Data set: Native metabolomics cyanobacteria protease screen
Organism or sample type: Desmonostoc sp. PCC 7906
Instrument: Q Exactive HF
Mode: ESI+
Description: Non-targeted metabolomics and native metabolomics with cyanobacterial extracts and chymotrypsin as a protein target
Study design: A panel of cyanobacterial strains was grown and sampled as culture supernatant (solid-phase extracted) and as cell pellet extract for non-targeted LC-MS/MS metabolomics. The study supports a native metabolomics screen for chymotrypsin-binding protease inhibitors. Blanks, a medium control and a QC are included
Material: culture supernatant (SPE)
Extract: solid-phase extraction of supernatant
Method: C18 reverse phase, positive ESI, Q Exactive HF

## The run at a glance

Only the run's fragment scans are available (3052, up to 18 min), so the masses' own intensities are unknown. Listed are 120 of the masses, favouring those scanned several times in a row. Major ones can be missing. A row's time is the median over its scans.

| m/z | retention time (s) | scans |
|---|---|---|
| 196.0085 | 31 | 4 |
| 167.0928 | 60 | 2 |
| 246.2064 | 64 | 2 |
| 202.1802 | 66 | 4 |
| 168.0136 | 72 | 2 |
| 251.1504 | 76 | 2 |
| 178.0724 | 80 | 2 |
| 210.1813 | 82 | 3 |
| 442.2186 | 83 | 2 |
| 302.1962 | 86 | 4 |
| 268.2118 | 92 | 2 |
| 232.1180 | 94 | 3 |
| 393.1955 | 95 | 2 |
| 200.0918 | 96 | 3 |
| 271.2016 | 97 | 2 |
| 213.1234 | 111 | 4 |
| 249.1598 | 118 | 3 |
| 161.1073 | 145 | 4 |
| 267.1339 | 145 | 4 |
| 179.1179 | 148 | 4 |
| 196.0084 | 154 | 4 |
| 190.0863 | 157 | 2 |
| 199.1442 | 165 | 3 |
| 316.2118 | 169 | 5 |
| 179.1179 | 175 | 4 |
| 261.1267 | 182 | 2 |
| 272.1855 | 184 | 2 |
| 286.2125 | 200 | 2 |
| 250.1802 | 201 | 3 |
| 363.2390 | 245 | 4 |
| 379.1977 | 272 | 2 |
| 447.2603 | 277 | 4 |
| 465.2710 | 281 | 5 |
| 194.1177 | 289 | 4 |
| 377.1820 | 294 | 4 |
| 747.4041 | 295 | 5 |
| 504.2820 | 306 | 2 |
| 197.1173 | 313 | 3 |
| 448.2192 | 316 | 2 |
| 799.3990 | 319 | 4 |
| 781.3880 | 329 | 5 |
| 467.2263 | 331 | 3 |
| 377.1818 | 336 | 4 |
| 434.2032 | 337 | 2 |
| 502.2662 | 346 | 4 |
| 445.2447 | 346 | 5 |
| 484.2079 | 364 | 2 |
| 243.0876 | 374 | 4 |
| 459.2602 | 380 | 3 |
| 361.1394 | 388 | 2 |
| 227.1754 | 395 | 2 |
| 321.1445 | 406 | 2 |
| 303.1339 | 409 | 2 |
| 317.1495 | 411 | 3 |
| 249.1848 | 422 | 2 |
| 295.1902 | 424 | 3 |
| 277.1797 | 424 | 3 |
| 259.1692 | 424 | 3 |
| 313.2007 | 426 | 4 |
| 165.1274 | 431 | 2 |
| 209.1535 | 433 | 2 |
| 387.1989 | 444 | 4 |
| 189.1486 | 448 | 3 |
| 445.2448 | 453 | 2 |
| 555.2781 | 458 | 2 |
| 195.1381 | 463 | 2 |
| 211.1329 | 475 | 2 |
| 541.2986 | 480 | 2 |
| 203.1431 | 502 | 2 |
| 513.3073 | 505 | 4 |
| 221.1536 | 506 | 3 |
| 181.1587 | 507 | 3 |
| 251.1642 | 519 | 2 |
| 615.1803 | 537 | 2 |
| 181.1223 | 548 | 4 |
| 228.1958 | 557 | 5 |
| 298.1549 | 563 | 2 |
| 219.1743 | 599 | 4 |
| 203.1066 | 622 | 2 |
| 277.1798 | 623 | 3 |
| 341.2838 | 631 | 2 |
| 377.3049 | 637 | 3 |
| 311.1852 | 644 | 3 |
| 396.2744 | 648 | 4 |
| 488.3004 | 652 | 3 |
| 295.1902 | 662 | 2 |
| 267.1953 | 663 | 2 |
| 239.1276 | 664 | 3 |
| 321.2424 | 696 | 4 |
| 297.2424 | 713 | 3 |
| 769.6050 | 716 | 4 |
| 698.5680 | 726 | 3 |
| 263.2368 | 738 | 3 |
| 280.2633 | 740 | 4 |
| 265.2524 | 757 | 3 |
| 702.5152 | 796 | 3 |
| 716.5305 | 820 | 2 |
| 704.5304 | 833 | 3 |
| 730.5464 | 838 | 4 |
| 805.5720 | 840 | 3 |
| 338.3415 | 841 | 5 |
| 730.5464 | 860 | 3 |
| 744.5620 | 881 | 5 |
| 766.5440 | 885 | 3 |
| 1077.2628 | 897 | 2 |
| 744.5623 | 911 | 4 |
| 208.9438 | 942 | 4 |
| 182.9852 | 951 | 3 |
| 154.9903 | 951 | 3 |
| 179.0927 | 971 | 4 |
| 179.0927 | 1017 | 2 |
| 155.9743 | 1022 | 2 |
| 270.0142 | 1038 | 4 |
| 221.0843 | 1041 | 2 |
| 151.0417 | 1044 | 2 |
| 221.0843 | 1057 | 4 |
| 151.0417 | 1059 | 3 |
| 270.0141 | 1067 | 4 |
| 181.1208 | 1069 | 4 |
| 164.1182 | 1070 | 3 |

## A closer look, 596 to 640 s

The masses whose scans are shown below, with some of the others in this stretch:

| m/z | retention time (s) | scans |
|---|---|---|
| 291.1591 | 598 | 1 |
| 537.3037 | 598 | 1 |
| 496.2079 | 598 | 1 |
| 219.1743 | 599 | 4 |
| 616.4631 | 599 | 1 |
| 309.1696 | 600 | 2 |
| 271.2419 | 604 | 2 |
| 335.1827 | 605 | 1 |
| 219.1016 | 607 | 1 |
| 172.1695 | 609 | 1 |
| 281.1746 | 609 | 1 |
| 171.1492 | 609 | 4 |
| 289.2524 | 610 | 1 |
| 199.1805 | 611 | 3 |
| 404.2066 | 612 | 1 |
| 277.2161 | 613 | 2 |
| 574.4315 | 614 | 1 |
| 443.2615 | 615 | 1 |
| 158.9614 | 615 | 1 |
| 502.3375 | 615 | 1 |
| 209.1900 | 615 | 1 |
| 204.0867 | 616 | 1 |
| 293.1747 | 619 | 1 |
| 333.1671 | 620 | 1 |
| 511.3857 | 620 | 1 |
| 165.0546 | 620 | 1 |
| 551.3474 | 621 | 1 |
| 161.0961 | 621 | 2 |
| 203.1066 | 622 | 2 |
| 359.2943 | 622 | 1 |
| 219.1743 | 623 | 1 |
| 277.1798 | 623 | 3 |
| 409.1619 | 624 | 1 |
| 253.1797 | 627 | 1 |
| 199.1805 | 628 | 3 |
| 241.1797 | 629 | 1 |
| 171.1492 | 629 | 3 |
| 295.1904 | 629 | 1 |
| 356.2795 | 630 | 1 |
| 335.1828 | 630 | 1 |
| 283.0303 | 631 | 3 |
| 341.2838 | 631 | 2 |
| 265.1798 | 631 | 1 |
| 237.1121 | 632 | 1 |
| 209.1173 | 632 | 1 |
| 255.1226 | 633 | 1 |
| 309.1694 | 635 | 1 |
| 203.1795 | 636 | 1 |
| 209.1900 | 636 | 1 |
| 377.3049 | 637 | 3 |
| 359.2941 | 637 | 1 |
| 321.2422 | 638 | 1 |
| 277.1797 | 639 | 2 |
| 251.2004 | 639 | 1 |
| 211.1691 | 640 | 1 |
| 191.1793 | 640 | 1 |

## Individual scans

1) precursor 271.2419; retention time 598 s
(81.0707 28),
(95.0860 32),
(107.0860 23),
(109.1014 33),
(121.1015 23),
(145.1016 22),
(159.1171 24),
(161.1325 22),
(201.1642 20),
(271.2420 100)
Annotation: The ion is C20H31+. Confidence 1.00.
Peak formulas, by exact mass:
- 271.2420 C20H31+ precursor
- 201.1642 C15H21+ loss of C5H10
- 161.1325 C12H17+
- 159.1171 C12H15+
- 145.1016 C11H13+
- 121.1015 C9H13+
- 109.1014 C8H13+
- 107.0860 C8H11+
- 95.0860 C7H11+
- 81.0707 C6H9+

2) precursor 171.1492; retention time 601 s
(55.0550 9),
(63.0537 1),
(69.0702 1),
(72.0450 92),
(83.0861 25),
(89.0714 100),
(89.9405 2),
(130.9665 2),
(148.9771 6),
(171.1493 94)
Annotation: Likely formula C9H18N2O ([M+H]+, ion C9H19N2O+). Confidence 0.91.
Ranked candidates for C9H18N2O [M+H]+:
- 3-Cyclohexyl-1,1-dimethylurea, CN(C)C(=O)NC1CCCCC1 0.28
- something else 0.72
Peak formulas, by exact mass:
- 171.1493 C9H19N2O+ precursor
- 89.0714 C3H9N2O+ loss of C6H10
- 83.0861 C6H11+ loss of C3H8N2O
- 72.0450 C3H6NO+ loss of C6H13N
- 55.0550 C4H7+

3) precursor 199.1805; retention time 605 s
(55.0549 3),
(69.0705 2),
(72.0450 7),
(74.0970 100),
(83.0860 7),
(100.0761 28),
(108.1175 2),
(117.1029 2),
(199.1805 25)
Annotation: Likely formula C11H22N2O ([M+H]+, ion C11H23N2O+). Confidence 0.96. Class: Organic carbonic acids and derivatives.
Ranked candidates for C11H22N2O [M+H]+:
- 3-cyclohexyl-1,1-diethylurea, CCN(CC)C(=O)NC1CCCCC1 0.20
- something else 0.80
Peak formulas, by exact mass:
- 199.1805 C11H23N2O+ precursor
- 100.0761 C5H10NO+ loss of C6H13N
- 83.0860 C6H11+
- 74.0970 C4H12N+
- 72.0450 C3H6NO+

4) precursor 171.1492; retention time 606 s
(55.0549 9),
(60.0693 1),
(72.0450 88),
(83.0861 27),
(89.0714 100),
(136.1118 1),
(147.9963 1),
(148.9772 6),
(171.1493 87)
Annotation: Likely formula C9H18N2O ([M+H]+, ion C9H19N2O+). Confidence 0.91.
Ranked candidates for C9H18N2O [M+H]+:
- 3-Cyclohexyl-1,1-dimethylurea, CN(C)C(=O)NC1CCCCC1 0.28
- something else 0.72
Peak formulas, by exact mass:
- 171.1493 C9H19N2O+ precursor
- 89.0714 C3H9N2O+ loss of C6H10
- 83.0861 C6H11+ loss of C3H8N2O
- 72.0450 C3H6NO+ loss of C6H13N
- 55.0549 C4H7+

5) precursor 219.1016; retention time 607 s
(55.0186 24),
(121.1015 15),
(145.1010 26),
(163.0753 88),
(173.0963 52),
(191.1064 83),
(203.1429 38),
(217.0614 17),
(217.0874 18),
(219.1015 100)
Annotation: The ion is C13H15O3+. Confidence 0.99.
Peak formulas, by exact mass:
- 219.1015 C13H15O3+ precursor
- 191.1064 C12H15O2+ loss of CO
- 173.0963 C12H13O+ loss of CH2O2
- 163.0753 C10H11O2+ loss of C3H4O
- 145.1010 C11H13+ loss of C2H2O3
- 121.1015 C9H13+ loss of C4H2O3
- 55.0186 C3H3O+

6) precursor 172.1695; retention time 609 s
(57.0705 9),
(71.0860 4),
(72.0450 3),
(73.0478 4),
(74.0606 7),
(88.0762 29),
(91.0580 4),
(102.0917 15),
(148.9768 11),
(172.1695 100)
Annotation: Likely formula C10H21NO ([M+H]+, ion C10H22NO+). Confidence 0.97.
Ranked candidates for C10H21NO [M+H]+:
- Decanamide, CCCCCCCCCC(N)=O 0.49
- something else 0.51
Peak formulas, by exact mass:
- 172.1695 C10H22NO+ precursor
- 102.0917 C5H12NO+ loss of C5H10
- 88.0762 C4H10NO+ loss of C6H12
- 74.0606 C3H8NO+ loss of C7H14
- 72.0450 C3H6NO+
- 71.0860 C5H11+
- 57.0705 C4H9+

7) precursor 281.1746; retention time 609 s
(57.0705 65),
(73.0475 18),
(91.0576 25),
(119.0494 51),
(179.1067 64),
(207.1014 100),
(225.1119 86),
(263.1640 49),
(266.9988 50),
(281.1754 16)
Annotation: Likely formula C16H24O4 ([M+H]+, ion C16H25O4+). Confidence 0.90.
Peak formulas, by exact mass:
- 281.1754 C16H25O4+ precursor
- 263.1640 C16H23O3+ loss of H2O
- 225.1119 C12H17O4+ loss of C4H8
- 207.1014 C12H15O3+ loss of C4H10O
- 179.1067 C11H15O2+
- 119.0494 C8H7O+
- 57.0705 C4H9+

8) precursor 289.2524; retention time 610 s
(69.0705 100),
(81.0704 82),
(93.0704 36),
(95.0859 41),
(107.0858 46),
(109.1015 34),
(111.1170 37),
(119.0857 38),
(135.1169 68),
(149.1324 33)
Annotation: The ion is C20H33O+. Confidence 1.00.
Peak formulas, by exact mass:
- 149.1324 C11H17+
- 135.1169 C10H15+
- 119.0857 C9H11+
- 111.1170 C8H15+
- 109.1015 C8H13+
- 107.0858 C8H11+
- 95.0859 C7H11+
- 93.0704 C7H9+
- 81.0704 C6H9+
- 69.0705 C5H9+

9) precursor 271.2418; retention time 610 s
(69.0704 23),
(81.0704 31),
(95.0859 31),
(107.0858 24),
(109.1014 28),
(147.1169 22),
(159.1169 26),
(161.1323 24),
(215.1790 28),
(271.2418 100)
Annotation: The ion is C20H31+. Confidence 1.00.
Peak formulas, by exact mass:
- 271.2418 C20H31+ precursor
- 161.1323 C12H17+
- 159.1169 C12H15+
- 147.1169 C11H15+
- 109.1014 C8H13+
- 107.0858 C8H11+
- 95.0859 C7H11+
- 81.0704 C6H9+
- 69.0704 C5H9+

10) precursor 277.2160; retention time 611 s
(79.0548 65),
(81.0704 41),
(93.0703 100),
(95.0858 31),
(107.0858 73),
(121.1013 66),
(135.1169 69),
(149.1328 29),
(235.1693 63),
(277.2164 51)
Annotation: The ion is C18H29O2+. Confidence 1.00.
Peak formulas, by exact mass:
- 277.2164 C18H29O2+ precursor
- 235.1693 C15H23O2+ loss of C3H6
- 149.1328 C11H17+
- 135.1169 C10H15+
- 121.1013 C9H13+
- 107.0858 C8H11+
- 95.0858 C7H11+
- 93.0703 C7H9+
- 81.0704 C6H9+
- 79.0548 C6H7+

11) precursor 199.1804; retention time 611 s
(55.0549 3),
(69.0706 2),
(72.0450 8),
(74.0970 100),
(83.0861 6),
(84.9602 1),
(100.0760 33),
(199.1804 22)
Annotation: Likely formula C11H22N2O ([M+H]+, ion C11H23N2O+). Confidence 0.96. Class: Organic carbonic acids and derivatives.
Ranked candidates for C11H22N2O [M+H]+:
- 3-cyclohexyl-1,1-diethylurea, CCN(CC)C(=O)NC1CCCCC1 0.20
- something else 0.80
Peak formulas, by exact mass:
- 199.1804 C11H23N2O+ precursor
- 100.0760 C5H10NO+ loss of C6H13N
- 83.0861 C6H11+
- 74.0970 C4H12N+
- 72.0450 C3H6NO+

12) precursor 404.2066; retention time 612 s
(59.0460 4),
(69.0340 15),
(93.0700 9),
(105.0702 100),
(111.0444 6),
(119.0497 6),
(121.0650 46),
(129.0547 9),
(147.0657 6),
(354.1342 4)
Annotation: Likely formula C22H26O6 ([M+NH4]+, ion C22H30NO6+). Confidence 0.97.
Ranked candidates for C22H26O6 [M+NH4]+:
- Cc1ccc(C2OC3COC(c4ccc(C)cc4)OC3C(C(O)CO)O2)cc1 0.47
- Cc1ccc(C2OCC(C(O)C(O)C3COC(c4ccc(C)cc4)O3)O2)cc1 0.09
- Cc1ccccc1C1OC2COC(c3ccccc3C)OC2C(C(O)CO)O1 0.04
- Cc1ccc(C2OCC(C3OC(c4ccc(C)cc4)OC3C(O)CO)O2)cc1 0.03
- something else 0.37
Peak formulas, by exact mass:
- 147.0657 C6H11O4+
- 129.0547 C6H9O3+
- 121.0650 C8H9O+
- 119.0497 C8H7O+
- 111.0444 C6H7O2+
- 105.0702 C8H9+
- 93.0700 C7H9+
- 69.0340 C4H5O+

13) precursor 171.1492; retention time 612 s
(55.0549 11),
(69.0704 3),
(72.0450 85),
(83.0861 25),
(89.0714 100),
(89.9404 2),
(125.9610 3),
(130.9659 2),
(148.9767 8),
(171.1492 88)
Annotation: Likely formula C9H18N2O ([M+H]+, ion C9H19N2O+). Confidence 0.90.
Ranked candidates for C9H18N2O [M+H]+:
- 3-Cyclohexyl-1,1-dimethylurea, CN(C)C(=O)NC1CCCCC1 0.28
- something else 0.72
Peak formulas, by exact mass:
- 171.1492 C9H19N2O+ precursor
- 89.0714 C3H9N2O+ loss of C6H10
- 83.0861 C6H11+ loss of C3H8N2O
- 72.0450 C3H6NO+ loss of C6H13N
- 55.0549 C4H7+

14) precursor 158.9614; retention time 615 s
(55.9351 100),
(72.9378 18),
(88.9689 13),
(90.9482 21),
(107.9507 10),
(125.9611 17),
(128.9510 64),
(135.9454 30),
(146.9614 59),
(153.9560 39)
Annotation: Reads as salt cluster ion. Confidence 0.80.

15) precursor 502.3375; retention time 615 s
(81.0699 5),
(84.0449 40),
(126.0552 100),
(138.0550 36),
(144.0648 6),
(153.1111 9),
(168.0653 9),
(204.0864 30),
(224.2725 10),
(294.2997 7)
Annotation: Tentative composition C26H48NO8+. Confidence 0.70.
Peak formulas, by exact mass:
- 204.0864 C8H14NO5+
- 168.0653 C8H10NO3+
- 138.0550 C7H8NO2+
- 126.0552 C6H8NO2+
- 84.0449 C4H6NO+
- 81.0699 C6H9+

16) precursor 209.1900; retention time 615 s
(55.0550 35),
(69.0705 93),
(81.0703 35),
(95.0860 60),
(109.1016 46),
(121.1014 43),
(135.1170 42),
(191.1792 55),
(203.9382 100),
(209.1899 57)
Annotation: The ion is C14H25O+. Confidence 1.00.
Peak formulas, by exact mass:
- 209.1899 C14H25O+ precursor
- 191.1792 C14H23+ loss of H2O
- 135.1170 C10H15+ loss of C4H10O
- 121.1014 C9H13+ loss of C5H12O
- 109.1016 C8H13+
- 95.0860 C7H11+
- 81.0703 C6H9+
- 69.0705 C5H9+
- 55.0550 C4H7+

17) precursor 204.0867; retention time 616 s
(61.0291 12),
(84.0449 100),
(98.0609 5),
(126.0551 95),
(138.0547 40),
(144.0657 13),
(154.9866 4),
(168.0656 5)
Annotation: The ion is C8H14NO5+. Confidence 1.00. Class: Organooxygen compounds.
Peak formulas, by exact mass:
- 168.0656 C8H10NO3+ loss of 2 H2O
- 144.0657 C6H10NO3+ loss of C2H4O2
- 138.0547 C7H8NO2+
- 126.0551 C6H8NO2+ loss of C2H6O3
- 98.0609 C5H8NO+
- 84.0449 C4H6NO+
- 61.0291 C2H5O2+

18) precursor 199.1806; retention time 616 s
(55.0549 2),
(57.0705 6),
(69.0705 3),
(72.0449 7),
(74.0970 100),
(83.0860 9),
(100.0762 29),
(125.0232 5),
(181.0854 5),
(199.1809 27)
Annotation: Likely formula C11H22N2O ([M+H]+, ion C11H23N2O+). Confidence 0.95.
Ranked candidates for C11H22N2O [M+H]+:
- 3-cyclohexyl-1,1-diethylurea, CCN(CC)C(=O)NC1CCCCC1 0.20
- something else 0.80
Peak formulas, by exact mass:
- 199.1809 C11H23N2O+ precursor
- 100.0762 C5H10NO+ loss of C6H13N
- 83.0860 C6H11+
- 74.0970 C4H12N+
- 72.0449 C3H6NO+
- 57.0705 C4H9+

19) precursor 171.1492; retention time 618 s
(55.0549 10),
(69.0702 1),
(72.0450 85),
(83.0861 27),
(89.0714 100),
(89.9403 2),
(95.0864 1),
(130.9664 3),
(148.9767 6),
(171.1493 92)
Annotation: Likely formula C9H18N2O ([M+H]+, ion C9H19N2O+). Confidence 0.90.
Ranked candidates for C9H18N2O [M+H]+:
- 3-Cyclohexyl-1,1-dimethylurea, CN(C)C(=O)NC1CCCCC1 0.28
- something else 0.72
Peak formulas, by exact mass:
- 171.1493 C9H19N2O+ precursor
- 89.0714 C3H9N2O+ loss of C6H10
- 83.0861 C6H11+ loss of C3H8N2O
- 72.0450 C3H6NO+ loss of C6H13N
- 55.0549 C4H7+

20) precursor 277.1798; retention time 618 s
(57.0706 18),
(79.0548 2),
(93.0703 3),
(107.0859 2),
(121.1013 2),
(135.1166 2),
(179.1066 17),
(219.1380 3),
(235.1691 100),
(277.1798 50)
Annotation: Tentatively (2,6-ditert-butyl-4-formylphenyl) acetate, CC(=O)Oc1c(C(C)(C)C)cc(C=O)cc1C(C)(C)C or a related isomer (C17H24O3, [M+H]+). Confidence 0.51.
Ranked candidates for C17H24O3 [M+H]+:
- (2,6-ditert-butyl-4-formylphenyl) acetate, CC(=O)Oc1c(C(C)(C)C)cc(C=O)cc1C(C)(C)C 0.21
- (2,4-ditert-butyl-6-formylphenyl) acetate, CC(=O)Oc1c(C=O)cc(C(C)(C)C)cc1C(C)(C)C 0.05
- (3,6-ditert-butyl-2-formylphenyl) acetate, CC(=O)Oc1c(C(C)(C)C)ccc(C(C)(C)C)c1C=O 0.03
- CC(=O)OC=C1C=C(C(C)(C)C)C(=O)C(C(C)(C)C)=C1 0.03
- something else 0.68
Peak formulas, by exact mass:
- 277.1798 C17H25O3+ precursor
- 235.1691 C15H23O2+ loss of C2H2O
- 179.1066 C11H15O2+ loss of C6H10O
- 57.0706 C4H9+

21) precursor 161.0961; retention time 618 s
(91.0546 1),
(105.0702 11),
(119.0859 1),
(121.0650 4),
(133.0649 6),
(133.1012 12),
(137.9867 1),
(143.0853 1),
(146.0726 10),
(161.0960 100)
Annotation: The ion is C11H13O+. Confidence 1.00.
Peak formulas, by exact mass:
- 161.0960 C11H13O+ precursor
- 146.0726 C10H10O+•
- 143.0853 C11H11+ loss of H2O
- 133.1012 C10H13+ loss of CO
- 133.0649 C9H9O+ loss of C2H4
- 121.0650 C8H9O+ loss of C3H4
- 119.0859 C9H11+ loss of C2H2O
- 105.0702 C8H9+ loss of C3H4O
- 91.0546 C7H7+ loss of C4H6O

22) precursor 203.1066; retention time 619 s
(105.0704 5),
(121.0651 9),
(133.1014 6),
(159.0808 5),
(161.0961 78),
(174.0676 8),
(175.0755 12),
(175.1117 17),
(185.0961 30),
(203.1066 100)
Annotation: The ion is C13H15O2+. Confidence 0.97.
Peak formulas, by exact mass:
- 203.1066 C13H15O2+ precursor
- 185.0961 C13H13O+ loss of H2O
- 175.1117 C12H15O+ loss of CO
- 175.0755 C11H11O2+ loss of C2H4
- 174.0676 C11H10O2+•
- 161.0961 C11H13O+ loss of C2H2O
- 159.0808 C11H11O+ loss of C2H4O
- 133.1014 C10H13+ loss of C3H2O2
- 121.0651 C8H9O+ loss of C5H6O
- 105.0704 C8H9+ loss of C5H6O2

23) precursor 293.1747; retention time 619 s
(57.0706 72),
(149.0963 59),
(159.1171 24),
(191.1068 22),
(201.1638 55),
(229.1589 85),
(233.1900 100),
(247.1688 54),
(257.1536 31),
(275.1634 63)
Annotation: Likely formula C17H24O4 ([M+H]+, ion C17H25O4+). Confidence 0.83.
Peak formulas, by exact mass:
- 257.1536 C17H21O2+ loss of 2 H2O
- 229.1589 C16H21O+ loss of CH2O2 + H2O
- 201.1638 C15H21+ loss of C2H4O4
- 191.1068 C12H15O2+
- 159.1171 C12H15+
- 149.0963 C10H13O+
- 57.0706 C4H9+

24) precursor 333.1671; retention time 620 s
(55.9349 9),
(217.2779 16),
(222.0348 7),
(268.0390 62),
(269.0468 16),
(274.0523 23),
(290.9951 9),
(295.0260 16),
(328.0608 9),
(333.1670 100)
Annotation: Tentative composition C17H26NaO5+. Another ion of the same compound would help confirm this. Some main peaks are unassigned, so the spectrum may be mixed.

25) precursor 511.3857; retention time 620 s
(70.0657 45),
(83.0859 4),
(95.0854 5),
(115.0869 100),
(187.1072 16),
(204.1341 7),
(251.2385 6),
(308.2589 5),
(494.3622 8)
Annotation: Tentative composition C27H51N4O5+. Confidence 0.86.
Peak formulas, by exact mass:
- 308.2589 C19H34NO2+
- 251.2385 C17H31O+
- 204.1341 C8H18N3O3+
- 115.0869 C5H11N2O+
- 95.0854 C7H11+
- 83.0859 C6H11+
- 70.0657 C4H8N+

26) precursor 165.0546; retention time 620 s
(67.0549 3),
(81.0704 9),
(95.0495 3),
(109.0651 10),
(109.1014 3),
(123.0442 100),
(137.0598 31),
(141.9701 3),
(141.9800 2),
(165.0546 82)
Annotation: The ion is C9H9O3+. Confidence 1.00.
Peak formulas, by exact mass:
- 165.0546 C9H9O3+ precursor
- 137.0598 C8H9O2+ loss of CO
- 123.0442 C7H7O2+ loss of C2H2O
- 109.0651 C7H9O+ loss of C2O2
- 81.0704 C6H9+ loss of C3O3

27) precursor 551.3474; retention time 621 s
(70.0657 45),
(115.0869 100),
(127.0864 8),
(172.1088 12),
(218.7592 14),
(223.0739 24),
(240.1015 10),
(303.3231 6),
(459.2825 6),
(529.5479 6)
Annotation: Fragments with one fitting formula: 172.1088 C7H14N3O2+, 127.0864 C6H11N2O+, 115.0869 C5H11N2O+, 70.0657 C4H8N+.

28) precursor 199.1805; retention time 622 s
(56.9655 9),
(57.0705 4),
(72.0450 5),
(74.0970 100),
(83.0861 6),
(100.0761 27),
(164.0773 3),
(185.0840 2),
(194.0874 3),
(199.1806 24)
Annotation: Likely formula C11H22N2O ([M+H]+, ion C11H23N2O+). Confidence 0.94.
Ranked candidates for C11H22N2O [M+H]+:
- 3-cyclohexyl-1,1-diethylurea, CCN(CC)C(=O)NC1CCCCC1 0.20
- something else 0.80
Peak formulas, by exact mass:
- 199.1806 C11H23N2O+ precursor
- 100.0761 C5H10NO+ loss of C6H13N
- 83.0861 C6H11+
- 74.0970 C4H12N+
- 72.0450 C3H6NO+
- 57.0705 C4H9+

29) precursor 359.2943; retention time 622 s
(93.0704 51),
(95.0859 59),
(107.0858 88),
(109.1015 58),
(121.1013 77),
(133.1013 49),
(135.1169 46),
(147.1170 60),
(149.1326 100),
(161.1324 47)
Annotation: The ion is C24H39O2+. Confidence 1.00.
Peak formulas, by exact mass:
- 161.1324 C12H17+
- 149.1326 C11H17+
- 147.1170 C11H15+
- 135.1169 C10H15+
- 133.1013 C10H13+
- 121.1013 C9H13+
- 109.1015 C8H13+
- 107.0858 C8H11+
- 95.0859 C7H11+
- 93.0704 C7H9+

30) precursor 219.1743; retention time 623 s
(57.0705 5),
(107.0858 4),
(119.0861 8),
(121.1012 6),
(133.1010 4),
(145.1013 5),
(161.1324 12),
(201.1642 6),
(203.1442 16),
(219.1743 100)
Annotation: Tentatively 3,5-Di-tert-butyl-4-hydroxybenzyl alcohol, CC(C)(C)c1cc(CO)cc(C(C)(C)C)c1O (C15H24O2, [M+H-H2O]+). Confidence 0.61.
Ranked candidates for C15H24O2 [M+H-H2O]+:
- 3,5-Di-tert-butyl-4-hydroxybenzyl alcohol, CC(C)(C)c1cc(CO)cc(C(C)(C)C)c1O 0.61
- 2,6-di-tert-butyl-4-methoxyphenol, COc1cc(C(C)(C)C)c(O)c(C(C)(C)C)c1 0.03
- something else 0.36
Peak formulas, by exact mass:
- 219.1743 C15H23O+ precursor
- 203.1442 C14H19O+ loss of CH4
- 201.1642 C15H21+ loss of H2O
- 161.1324 C12H17+ loss of C3H6O
- 145.1013 C11H13+ loss of C4H10O
- 133.1010 C10H13+ loss of C5H10O
- 121.1012 C9H13+ loss of C6H10O
- 119.0861 C9H11+
- 107.0858 C8H11+
- 57.0705 C4H9+

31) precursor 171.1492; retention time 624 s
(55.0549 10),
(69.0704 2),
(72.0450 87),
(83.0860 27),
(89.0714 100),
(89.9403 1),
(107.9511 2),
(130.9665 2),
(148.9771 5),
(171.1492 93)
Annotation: Likely formula C9H18N2O ([M+H]+, ion C9H19N2O+). Confidence 0.90.
Ranked candidates for C9H18N2O [M+H]+:
- 3-Cyclohexyl-1,1-dimethylurea, CN(C)C(=O)NC1CCCCC1 0.28
- something else 0.72
Peak formulas, by exact mass:
- 171.1492 C9H19N2O+ precursor
- 89.0714 C3H9N2O+ loss of C6H10
- 83.0860 C6H11+ loss of C3H8N2O
- 72.0450 C3H6NO+ loss of C6H13N
- 55.0549 C4H7+

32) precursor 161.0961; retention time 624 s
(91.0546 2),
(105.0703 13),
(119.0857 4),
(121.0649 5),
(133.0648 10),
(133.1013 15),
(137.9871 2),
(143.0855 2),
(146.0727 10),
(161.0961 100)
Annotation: The ion is C11H13O+. Confidence 1.00.
Peak formulas, by exact mass:
- 161.0961 C11H13O+ precursor
- 146.0727 C10H10O+•
- 143.0855 C11H11+ loss of H2O
- 133.1013 C10H13+ loss of CO
- 133.0648 C9H9O+ loss of C2H4
- 121.0649 C8H9O+ loss of C3H4
- 119.0857 C9H11+ loss of C2H2O
- 105.0703 C8H9+ loss of C3H4O
- 91.0546 C7H7+ loss of C4H6O

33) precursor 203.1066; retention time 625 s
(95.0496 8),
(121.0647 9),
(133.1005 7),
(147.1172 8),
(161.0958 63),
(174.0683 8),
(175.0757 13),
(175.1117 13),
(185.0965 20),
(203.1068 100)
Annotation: The ion is C13H15O2+. Confidence 0.97.
Peak formulas, by exact mass:
- 203.1068 C13H15O2+ precursor
- 185.0965 C13H13O+ loss of H2O
- 175.1117 C12H15O+ loss of CO
- 175.0757 C11H11O2+ loss of C2H4
- 174.0683 C11H10O2+•
- 161.0958 C11H13O+ loss of C2H2O
- 147.1172 C11H15+ loss of C2O2
- 121.0647 C8H9O+ loss of C5H6O
- 95.0496 C6H7O+

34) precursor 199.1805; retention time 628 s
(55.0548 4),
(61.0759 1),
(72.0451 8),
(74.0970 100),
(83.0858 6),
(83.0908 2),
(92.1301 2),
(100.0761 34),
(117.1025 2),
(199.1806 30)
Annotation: Likely formula C11H22N2O ([M+H]+, ion C11H23N2O+). Confidence 0.96.
Ranked candidates for C11H22N2O [M+H]+:
- 3-cyclohexyl-1,1-diethylurea, CCN(CC)C(=O)NC1CCCCC1 0.20
- something else 0.80
Peak formulas, by exact mass:
- 199.1806 C11H23N2O+ precursor
- 100.0761 C5H10NO+ loss of C6H13N
- 83.0858 C6H11+
- 74.0970 C4H12N+
- 72.0451 C3H6NO+

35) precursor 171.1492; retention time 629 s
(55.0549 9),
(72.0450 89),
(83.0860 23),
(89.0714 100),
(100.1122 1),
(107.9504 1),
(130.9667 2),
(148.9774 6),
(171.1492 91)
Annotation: Likely formula C9H18N2O ([M+H]+, ion C9H19N2O+). Confidence 0.91.
Ranked candidates for C9H18N2O [M+H]+:
- 3-Cyclohexyl-1,1-dimethylurea, CN(C)C(=O)NC1CCCCC1 0.28
- something else 0.72
Peak formulas, by exact mass:
- 171.1492 C9H19N2O+ precursor
- 89.0714 C3H9N2O+ loss of C6H10
- 83.0860 C6H11+ loss of C3H8N2O
- 72.0450 C3H6NO+ loss of C6H13N
- 55.0549 C4H7+

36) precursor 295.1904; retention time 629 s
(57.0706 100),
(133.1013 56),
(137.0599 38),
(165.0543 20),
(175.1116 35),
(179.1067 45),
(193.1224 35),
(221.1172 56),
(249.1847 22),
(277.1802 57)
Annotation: Tentatively CC(C)(C)C1=CC(O)(CCC(=O)O)C=C(C(C)(C)C)C1=O or a related isomer (C17H26O4, [M+H]+). Confidence 0.54.
Ranked candidates for C17H26O4 [M+H]+:
- CC(C)(C)C1=CC(O)(CCC(=O)O)C=C(C(C)(C)C)C1=O 0.23
- something else 0.77
Peak formulas, by exact mass:
- 277.1802 C17H25O3+ loss of H2O
- 249.1847 C16H25O2+ loss of CH2O2
- 221.1172 C13H17O3+ loss of C4H10O
- 193.1224 C12H17O2+
- 179.1067 C11H15O2+
- 175.1116 C12H15O+
- 165.0543 C9H9O3+
- 137.0599 C8H9O2+
- 133.1013 C10H13+
- 57.0706 C4H9+

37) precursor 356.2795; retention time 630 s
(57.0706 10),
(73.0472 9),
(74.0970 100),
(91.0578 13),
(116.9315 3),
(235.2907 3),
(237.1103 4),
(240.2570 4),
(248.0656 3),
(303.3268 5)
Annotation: Fragments with one fitting formula: 74.0970 C4H12N+. Formula candidates: C20H38NO4+, score 0.34.

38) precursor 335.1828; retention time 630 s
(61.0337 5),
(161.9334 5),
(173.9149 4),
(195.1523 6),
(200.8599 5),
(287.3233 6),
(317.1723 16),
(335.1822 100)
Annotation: Tentative composition C17H28NaO5+.

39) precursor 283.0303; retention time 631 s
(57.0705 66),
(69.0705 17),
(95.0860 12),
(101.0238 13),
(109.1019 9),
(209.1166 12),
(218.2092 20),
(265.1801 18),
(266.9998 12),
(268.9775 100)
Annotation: Reads as inorganic or metal-containing ion. This scan alone may not settle the call. Confidence 0.78.

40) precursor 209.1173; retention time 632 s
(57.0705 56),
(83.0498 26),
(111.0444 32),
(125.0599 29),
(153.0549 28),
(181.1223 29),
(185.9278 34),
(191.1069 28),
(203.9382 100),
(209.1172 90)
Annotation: The ion is C12H17O3+. Confidence 0.99.
Peak formulas, by exact mass:
- 209.1172 C12H17O3+ precursor
- 191.1069 C12H15O2+ loss of H2O
- 181.1223 C11H17O2+ loss of CO
- 153.0549 C8H9O3+ loss of C4H8
- 125.0599 C7H9O2+ loss of C5H8O
- 111.0444 C6H7O2+ loss of C6H10O
- 83.0498 C5H7O+
- 57.0705 C4H9+

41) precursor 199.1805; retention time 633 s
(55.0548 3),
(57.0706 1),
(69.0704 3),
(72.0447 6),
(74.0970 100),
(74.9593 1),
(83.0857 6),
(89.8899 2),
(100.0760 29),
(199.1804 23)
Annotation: Likely formula C11H22N2O ([M+H]+, ion C11H23N2O+). Confidence 0.96.
Ranked candidates for C11H22N2O [M+H]+:
- 3-cyclohexyl-1,1-diethylurea, CCN(CC)C(=O)NC1CCCCC1 0.20
- something else 0.80
Peak formulas, by exact mass:
- 199.1804 C11H23N2O+ precursor
- 100.0760 C5H10NO+ loss of C6H13N
- 83.0857 C6H11+
- 74.0970 C4H12N+
- 72.0447 C3H6NO+

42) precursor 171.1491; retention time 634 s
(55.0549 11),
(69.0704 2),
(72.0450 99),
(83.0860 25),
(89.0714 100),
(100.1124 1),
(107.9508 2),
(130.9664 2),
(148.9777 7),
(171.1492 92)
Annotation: Likely formula C9H18N2O ([M+H]+, ion C9H19N2O+). Confidence 0.90.
Ranked candidates for C9H18N2O [M+H]+:
- 3-Cyclohexyl-1,1-dimethylurea, CN(C)C(=O)NC1CCCCC1 0.28
- something else 0.72
Peak formulas, by exact mass:
- 171.1492 C9H19N2O+ precursor
- 89.0714 C3H9N2O+ loss of C6H10
- 83.0860 C6H11+ loss of C3H8N2O
- 72.0450 C3H6NO+ loss of C6H13N
- 55.0549 C4H7+

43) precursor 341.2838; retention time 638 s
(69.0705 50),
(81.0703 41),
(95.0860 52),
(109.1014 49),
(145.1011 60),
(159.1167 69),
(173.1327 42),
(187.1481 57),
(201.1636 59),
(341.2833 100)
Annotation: The ion is C24H37O+. Confidence 0.98.
Peak formulas, by exact mass:
- 341.2833 C24H37O+ precursor
- 201.1636 C15H21+
- 187.1481 C14H19+
- 173.1327 C13H17+
- 159.1167 C12H15+
- 145.1011 C11H13+
- 109.1014 C8H13+
- 95.0860 C7H11+
- 81.0703 C6H9+
- 69.0705 C5H9+

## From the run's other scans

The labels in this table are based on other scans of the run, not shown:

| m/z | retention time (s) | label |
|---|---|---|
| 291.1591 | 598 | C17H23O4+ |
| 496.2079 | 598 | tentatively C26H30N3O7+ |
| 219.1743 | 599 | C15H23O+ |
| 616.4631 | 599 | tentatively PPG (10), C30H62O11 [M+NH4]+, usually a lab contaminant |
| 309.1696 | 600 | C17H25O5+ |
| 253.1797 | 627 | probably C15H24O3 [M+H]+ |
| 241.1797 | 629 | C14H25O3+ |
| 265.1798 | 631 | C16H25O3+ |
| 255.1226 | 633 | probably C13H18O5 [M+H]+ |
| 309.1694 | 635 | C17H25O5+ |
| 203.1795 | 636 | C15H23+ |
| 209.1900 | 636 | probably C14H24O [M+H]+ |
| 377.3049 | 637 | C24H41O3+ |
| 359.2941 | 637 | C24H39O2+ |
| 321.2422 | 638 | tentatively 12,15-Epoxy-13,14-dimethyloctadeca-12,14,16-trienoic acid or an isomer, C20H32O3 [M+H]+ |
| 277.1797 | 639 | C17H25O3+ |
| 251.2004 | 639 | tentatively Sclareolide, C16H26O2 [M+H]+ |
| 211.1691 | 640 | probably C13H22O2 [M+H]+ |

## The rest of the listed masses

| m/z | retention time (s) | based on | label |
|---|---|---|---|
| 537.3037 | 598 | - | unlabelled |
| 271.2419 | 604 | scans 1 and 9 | C20H31+ |
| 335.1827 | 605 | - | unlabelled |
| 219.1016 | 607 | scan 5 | C13H15O3+ |
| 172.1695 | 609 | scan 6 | probably C10H21NO [M+H]+ |
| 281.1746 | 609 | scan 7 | probably C16H24O4 [M+H]+ |
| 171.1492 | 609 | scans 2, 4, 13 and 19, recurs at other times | probably C9H18N2O [M+H]+ (perhaps background, or a peak's tail) |
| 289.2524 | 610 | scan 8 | C20H33O+ |
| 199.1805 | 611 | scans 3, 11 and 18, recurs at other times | probably C11H22N2O [M+H]+ (perhaps background, or a peak's tail) |
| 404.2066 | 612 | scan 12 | probably C22H26O6 [M+NH4]+ |
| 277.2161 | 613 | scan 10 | C18H29O2+ |
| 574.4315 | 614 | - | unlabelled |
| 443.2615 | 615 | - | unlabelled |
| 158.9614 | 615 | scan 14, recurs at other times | probably a salt cluster ion (perhaps background, or a peak's tail) |
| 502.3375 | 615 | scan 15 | tentatively C26H48NO8+ |
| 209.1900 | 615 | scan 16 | C14H25O+ |
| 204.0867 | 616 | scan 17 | C8H14NO5+ |
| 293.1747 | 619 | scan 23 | probably C17H24O4 [M+H]+ |
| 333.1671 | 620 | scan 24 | tentatively C17H26NaO5+ (the spectrum may be mixed) |
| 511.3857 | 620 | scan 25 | tentatively C27H51N4O5+ |
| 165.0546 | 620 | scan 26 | C9H9O3+ |
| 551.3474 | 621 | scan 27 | unlabelled |
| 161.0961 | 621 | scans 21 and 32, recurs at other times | C11H13O+ (perhaps background, or a peak's tail) |
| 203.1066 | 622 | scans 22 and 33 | C13H15O2+ |
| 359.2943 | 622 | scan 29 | C24H39O2+ |
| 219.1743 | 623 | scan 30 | tentatively 3,5-Di-tert-butyl-4-hydroxybenzyl alcohol, C15H24O2 [M+H-H2O]+, usually a lab contaminant |
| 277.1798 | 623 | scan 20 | tentatively (2,6-ditert-butyl-4-formylphenyl) acetate or an isomer, C17H24O3 [M+H]+, usually a lab contaminant |
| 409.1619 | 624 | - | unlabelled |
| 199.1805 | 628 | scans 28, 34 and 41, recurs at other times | probably C11H22N2O [M+H]+ (perhaps background, or a peak's tail) |
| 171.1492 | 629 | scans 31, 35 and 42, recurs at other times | probably C9H18N2O [M+H]+ (perhaps background, or a peak's tail) |
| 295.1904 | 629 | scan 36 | tentatively CC(C)(C)C1=CC(O)(CCC(=O)O)C=C(C(C)(C)C)C1=O or an isomer, C17H26O4 [M+H]+, usually a lab contaminant |
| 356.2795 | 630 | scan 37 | unlabelled |
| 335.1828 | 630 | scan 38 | tentatively C17H28NaO5+ |
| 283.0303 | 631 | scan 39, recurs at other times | probably an inorganic or metal-containing ion (perhaps background, or a peak's tail) |
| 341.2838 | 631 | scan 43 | C24H37O+ |
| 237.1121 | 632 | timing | probably [M+H-H2O]+ of the molecule that gives 255.1226 (C13H18O5) |
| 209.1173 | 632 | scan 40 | C12H17O3+ |
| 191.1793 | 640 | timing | probably [M+H-H2O]+ of the molecule that gives 209.1900 (C14H24O) |

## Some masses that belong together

- At 633 s, 2 masses probably come from one molecule, C13H18O5: 255.1226 [M+H]+ and 237.1121 [M+H-H2O]+.
- At 636 s, 2 masses probably come from one molecule, C14H24O: 209.1900 [M+H]+ and 191.1793 [M+H-H2O]+.